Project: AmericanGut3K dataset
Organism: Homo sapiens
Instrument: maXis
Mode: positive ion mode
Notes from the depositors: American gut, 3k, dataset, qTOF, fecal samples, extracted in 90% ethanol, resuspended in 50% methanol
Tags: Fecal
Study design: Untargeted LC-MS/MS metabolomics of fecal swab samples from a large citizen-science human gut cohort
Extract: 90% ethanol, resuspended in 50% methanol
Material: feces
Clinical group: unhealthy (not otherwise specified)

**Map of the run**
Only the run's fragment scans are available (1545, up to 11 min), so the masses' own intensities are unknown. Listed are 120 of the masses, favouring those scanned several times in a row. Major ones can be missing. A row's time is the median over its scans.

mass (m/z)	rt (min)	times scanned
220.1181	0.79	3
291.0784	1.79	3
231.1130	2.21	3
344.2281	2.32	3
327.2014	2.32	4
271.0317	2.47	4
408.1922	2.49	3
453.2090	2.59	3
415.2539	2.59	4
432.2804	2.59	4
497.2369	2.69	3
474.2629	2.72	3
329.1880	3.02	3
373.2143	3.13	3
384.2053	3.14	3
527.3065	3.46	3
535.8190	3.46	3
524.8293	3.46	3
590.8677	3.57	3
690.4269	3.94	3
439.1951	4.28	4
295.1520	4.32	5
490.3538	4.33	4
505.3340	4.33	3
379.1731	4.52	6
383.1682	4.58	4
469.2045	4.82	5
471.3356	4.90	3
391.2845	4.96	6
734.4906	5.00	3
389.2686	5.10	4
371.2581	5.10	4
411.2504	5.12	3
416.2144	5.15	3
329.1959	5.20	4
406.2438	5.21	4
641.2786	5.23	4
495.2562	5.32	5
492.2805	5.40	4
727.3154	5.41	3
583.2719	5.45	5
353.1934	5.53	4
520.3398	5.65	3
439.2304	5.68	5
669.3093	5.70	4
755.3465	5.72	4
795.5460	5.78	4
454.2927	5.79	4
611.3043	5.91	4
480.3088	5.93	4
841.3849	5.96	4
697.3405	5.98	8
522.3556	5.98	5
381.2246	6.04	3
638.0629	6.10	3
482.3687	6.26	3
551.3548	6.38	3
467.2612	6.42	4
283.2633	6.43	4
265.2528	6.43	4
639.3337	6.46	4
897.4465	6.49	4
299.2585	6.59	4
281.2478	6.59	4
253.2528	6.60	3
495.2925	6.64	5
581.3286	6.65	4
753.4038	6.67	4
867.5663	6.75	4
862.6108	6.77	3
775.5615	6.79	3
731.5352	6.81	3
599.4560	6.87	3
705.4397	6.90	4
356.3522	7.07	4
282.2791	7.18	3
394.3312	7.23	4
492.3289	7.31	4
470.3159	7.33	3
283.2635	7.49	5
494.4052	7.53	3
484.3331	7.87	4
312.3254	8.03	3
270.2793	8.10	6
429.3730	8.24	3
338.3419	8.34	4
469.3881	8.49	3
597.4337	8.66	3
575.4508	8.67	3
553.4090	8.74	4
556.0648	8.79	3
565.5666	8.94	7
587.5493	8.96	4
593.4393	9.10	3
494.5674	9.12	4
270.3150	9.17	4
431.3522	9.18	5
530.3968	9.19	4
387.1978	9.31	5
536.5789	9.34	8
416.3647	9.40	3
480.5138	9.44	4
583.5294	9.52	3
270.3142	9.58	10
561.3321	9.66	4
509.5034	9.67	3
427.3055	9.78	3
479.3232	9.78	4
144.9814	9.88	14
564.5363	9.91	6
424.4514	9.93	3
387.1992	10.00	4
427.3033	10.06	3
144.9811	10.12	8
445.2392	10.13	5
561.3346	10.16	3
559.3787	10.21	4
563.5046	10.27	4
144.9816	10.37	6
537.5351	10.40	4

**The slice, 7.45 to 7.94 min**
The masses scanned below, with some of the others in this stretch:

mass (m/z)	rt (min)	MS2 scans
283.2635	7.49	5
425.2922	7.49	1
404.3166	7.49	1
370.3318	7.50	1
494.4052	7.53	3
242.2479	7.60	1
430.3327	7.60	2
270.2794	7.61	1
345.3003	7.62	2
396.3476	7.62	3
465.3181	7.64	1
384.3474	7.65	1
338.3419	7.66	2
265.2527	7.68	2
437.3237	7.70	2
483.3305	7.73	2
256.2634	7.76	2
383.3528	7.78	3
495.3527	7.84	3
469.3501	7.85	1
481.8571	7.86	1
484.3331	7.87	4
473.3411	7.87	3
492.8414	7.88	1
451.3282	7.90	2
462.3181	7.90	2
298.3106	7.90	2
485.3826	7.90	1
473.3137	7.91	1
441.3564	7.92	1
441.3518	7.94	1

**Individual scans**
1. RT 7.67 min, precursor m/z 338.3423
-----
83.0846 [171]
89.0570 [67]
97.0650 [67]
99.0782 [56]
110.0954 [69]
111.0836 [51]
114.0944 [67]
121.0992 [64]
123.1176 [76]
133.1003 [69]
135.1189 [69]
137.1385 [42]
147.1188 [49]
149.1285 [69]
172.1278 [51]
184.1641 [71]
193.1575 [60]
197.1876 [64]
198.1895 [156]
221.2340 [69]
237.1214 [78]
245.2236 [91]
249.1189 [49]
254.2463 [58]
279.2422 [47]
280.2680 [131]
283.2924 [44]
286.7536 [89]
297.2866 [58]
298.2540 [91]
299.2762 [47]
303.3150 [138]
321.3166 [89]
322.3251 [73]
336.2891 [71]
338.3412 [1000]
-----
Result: Tentative composition C22H44NO+.

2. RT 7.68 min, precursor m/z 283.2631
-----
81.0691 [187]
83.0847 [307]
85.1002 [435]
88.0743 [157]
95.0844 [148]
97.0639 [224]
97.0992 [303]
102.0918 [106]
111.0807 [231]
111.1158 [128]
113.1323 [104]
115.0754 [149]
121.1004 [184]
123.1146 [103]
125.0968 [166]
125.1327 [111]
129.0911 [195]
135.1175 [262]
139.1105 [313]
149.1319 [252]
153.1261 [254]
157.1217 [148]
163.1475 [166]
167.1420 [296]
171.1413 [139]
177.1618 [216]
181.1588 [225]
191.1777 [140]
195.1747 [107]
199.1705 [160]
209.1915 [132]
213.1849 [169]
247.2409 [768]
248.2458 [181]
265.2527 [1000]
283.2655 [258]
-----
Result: Ion formula C18H35O2+; adduct and structure open. Estimated probability 1.00.
Assigned peaks: 81.0691: C6H9+; 83.0847: C6H11+; 85.1002: C6H13+; 95.0844: C7H11+; 97.0639: C6H9O+; 111.0807: C7H11O+; 111.1158: C8H15+; 113.1323: C8H17+; 115.0754: C6H11O2+; 121.1004: C9H13+; 125.1327: C9H17+; 129.0911: C7H13O2+; 139.1105: C9H15O+; 149.1319: C11H17+; 153.1261: C10H17O+; 157.1217: C9H17O2+; 167.1420: C11H19O+; 213.1849: C13H25O2+ (C5H10 lost); 247.2409: C18H31+ (2 H2O lost)

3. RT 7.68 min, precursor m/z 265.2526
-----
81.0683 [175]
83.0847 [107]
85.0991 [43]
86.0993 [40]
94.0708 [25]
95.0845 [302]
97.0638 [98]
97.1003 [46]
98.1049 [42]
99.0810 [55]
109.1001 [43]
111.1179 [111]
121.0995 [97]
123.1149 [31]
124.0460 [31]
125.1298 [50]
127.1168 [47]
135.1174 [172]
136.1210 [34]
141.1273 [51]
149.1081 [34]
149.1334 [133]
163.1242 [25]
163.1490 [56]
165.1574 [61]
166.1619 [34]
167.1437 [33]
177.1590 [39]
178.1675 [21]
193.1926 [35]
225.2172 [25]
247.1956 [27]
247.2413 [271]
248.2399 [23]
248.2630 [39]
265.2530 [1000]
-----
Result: Neutral losses: H2O to 247.2413. By mass alone: 141.1273 C9H17O+, 109.1001 C8H13+, 97.1003 C7H13+, 95.0845 C7H11+, 83.0847 C6H11+.

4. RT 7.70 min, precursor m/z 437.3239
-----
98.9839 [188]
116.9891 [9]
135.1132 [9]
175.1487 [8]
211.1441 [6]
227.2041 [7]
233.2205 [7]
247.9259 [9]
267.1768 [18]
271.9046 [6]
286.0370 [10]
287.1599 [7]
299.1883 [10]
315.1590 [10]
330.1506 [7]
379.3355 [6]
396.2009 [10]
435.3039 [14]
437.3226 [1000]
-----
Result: Tentative composition C24H46NaO5+. Another ion of the same compound would help confirm this. Estimated probability 0.65.

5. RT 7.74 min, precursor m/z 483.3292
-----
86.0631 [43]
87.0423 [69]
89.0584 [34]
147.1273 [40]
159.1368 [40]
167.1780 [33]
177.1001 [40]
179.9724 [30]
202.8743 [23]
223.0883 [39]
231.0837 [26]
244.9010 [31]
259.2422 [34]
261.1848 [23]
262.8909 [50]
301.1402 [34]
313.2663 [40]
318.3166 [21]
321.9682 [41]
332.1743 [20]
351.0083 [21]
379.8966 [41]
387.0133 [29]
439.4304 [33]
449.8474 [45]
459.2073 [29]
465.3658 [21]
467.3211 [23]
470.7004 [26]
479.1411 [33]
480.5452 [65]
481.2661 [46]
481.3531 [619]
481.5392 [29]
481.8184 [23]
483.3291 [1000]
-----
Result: By mass alone: 167.1780 C12H23+, 89.0584 C4H9O2+.

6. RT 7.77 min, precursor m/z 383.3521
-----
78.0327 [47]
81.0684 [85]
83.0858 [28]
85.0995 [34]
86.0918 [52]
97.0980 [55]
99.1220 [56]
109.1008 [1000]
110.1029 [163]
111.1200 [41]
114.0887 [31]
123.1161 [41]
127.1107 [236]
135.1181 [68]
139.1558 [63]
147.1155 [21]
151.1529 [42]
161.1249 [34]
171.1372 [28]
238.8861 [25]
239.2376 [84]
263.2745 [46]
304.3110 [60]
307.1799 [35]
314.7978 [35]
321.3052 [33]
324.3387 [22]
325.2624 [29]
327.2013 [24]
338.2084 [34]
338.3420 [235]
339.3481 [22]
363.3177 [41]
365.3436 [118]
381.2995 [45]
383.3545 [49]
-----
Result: Ion formula C24H47O3+; adduct and structure open. This scan alone may not settle the call. Estimated probability 0.95.
Assigned peaks: 81.0684: C6H9+; 109.1008: C8H13+; 123.1161: C9H15+; 127.1107: C8H15O+

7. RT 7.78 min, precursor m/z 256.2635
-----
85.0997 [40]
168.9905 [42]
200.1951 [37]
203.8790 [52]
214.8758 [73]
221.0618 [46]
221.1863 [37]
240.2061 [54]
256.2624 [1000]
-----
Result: Tentative composition C16H34NO+.

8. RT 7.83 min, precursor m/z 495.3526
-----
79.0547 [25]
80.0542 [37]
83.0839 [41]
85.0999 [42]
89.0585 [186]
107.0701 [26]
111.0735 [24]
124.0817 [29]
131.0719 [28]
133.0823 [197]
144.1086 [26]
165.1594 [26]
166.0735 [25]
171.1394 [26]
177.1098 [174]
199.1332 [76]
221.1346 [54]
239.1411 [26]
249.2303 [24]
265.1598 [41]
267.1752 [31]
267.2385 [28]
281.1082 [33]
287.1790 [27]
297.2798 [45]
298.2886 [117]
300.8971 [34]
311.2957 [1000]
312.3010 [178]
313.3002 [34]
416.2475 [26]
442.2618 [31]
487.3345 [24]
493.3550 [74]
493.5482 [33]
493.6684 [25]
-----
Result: Tentative composition C24H52N2O6P+. This scan alone may not settle the call.

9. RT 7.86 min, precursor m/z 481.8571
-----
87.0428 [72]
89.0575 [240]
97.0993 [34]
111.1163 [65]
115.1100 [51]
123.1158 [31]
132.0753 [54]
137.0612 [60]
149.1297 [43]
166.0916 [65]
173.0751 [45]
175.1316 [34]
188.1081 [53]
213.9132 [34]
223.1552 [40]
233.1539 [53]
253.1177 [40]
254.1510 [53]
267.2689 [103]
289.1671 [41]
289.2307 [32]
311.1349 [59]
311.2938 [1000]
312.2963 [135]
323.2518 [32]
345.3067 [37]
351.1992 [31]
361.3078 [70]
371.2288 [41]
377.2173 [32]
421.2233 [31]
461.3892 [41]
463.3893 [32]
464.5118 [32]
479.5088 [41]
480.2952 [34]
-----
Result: By mass alone: 111.1163 C8H15+, 87.0428 C4H7O2+.

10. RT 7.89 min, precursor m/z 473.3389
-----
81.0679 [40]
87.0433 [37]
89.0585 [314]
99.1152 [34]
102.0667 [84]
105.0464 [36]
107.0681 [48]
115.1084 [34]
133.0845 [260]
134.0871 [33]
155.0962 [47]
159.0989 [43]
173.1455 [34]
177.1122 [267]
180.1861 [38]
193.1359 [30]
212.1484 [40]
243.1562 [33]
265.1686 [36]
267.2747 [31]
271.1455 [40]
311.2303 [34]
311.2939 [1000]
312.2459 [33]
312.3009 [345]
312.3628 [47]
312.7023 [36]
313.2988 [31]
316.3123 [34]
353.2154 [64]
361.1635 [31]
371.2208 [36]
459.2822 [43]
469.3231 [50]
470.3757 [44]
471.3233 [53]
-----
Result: Tentative composition C28H45N2O4+. This scan alone may not settle the call. Estimated probability 0.52.
Assigned peaks: 311.2939: C20H39O2+

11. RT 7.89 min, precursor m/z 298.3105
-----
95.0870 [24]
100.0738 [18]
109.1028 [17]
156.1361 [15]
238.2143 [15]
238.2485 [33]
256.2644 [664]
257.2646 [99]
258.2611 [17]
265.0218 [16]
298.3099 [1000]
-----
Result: Ion formula C19H40NO+; adduct and structure open. This scan alone may not settle the call.

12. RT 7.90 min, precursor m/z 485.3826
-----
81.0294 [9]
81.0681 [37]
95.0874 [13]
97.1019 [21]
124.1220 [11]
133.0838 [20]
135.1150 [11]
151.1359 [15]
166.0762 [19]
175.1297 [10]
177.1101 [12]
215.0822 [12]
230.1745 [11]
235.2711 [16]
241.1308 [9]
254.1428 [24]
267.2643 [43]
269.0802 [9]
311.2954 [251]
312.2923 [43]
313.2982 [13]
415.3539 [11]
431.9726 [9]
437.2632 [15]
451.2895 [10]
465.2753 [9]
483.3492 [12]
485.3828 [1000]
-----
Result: Tentative composition C28H53O6+. This scan alone may not settle the call.

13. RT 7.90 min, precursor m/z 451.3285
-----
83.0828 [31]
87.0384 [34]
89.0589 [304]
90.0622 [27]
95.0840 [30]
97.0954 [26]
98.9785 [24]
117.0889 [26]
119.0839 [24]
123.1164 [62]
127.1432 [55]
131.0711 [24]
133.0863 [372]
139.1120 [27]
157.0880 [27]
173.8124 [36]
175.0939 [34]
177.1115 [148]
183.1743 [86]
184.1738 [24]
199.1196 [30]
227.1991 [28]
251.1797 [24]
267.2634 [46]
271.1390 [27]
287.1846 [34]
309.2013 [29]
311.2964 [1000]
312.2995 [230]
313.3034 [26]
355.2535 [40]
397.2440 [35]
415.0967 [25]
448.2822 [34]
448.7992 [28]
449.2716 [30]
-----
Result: By mass alone: 123.1164 C9H15+, 89.0589 C4H9O2+. Often a marker: 89.0589 (polyethylene glycol unit); isomers are possible.

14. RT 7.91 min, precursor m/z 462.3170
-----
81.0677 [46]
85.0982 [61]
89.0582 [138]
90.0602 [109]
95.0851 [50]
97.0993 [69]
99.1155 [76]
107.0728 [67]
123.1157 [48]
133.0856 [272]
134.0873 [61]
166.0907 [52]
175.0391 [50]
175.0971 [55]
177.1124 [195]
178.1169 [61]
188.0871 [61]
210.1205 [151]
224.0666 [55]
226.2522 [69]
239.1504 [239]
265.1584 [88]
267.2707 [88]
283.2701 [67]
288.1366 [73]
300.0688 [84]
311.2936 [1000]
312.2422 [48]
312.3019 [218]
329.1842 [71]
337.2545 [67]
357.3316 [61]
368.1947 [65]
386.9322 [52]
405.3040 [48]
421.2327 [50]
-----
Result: By mass alone: 133.0856 C6H13O3+, 99.1155 C7H15+, 95.0851 C7H11+, 89.0582 C4H9O2+. Often a marker: 133.0856 (polyethylene glycol unit); isomers are possible.

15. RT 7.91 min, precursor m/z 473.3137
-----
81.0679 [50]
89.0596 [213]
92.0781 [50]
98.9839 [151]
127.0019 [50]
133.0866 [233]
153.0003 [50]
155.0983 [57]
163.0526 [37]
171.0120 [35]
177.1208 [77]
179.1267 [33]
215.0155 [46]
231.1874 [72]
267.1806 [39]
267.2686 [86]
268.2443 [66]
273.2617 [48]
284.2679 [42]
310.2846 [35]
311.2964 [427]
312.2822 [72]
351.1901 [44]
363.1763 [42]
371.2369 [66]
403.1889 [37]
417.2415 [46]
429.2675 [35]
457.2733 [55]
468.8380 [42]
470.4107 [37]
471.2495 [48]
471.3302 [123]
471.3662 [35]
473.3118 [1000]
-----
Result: By mass alone: 127.0019 C5H3O4+, 89.0596 C4H9O2+. Often a marker: 89.0596 (polyethylene glycol unit); isomers are possible.

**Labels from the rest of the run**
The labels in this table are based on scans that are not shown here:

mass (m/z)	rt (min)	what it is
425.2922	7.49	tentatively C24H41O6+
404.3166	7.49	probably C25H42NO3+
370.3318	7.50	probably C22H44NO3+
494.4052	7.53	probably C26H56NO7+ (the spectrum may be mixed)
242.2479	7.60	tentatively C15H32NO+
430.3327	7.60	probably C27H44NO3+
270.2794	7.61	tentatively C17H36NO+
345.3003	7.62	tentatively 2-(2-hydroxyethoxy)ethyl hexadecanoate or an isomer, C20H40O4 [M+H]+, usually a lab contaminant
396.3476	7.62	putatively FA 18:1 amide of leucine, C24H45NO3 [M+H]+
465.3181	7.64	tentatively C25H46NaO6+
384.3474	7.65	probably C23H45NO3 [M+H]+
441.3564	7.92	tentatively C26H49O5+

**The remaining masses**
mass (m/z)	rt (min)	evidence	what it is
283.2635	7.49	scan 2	C18H35O2+
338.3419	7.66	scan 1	tentatively C22H44NO+
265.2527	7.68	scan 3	no label
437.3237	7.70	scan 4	tentatively C24H46NaO5+
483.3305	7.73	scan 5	no label
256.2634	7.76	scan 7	tentatively C16H34NO+
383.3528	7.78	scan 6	probably C24H47O3+
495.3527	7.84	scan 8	tentatively C24H52N2O6P+
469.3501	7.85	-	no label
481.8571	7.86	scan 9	no label
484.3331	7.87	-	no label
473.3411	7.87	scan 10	tentatively C28H45N2O4+
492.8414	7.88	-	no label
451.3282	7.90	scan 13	no label
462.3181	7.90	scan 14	no label
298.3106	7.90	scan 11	probably C19H40NO+
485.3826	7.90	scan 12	tentatively C28H53O6+
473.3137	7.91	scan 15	no label
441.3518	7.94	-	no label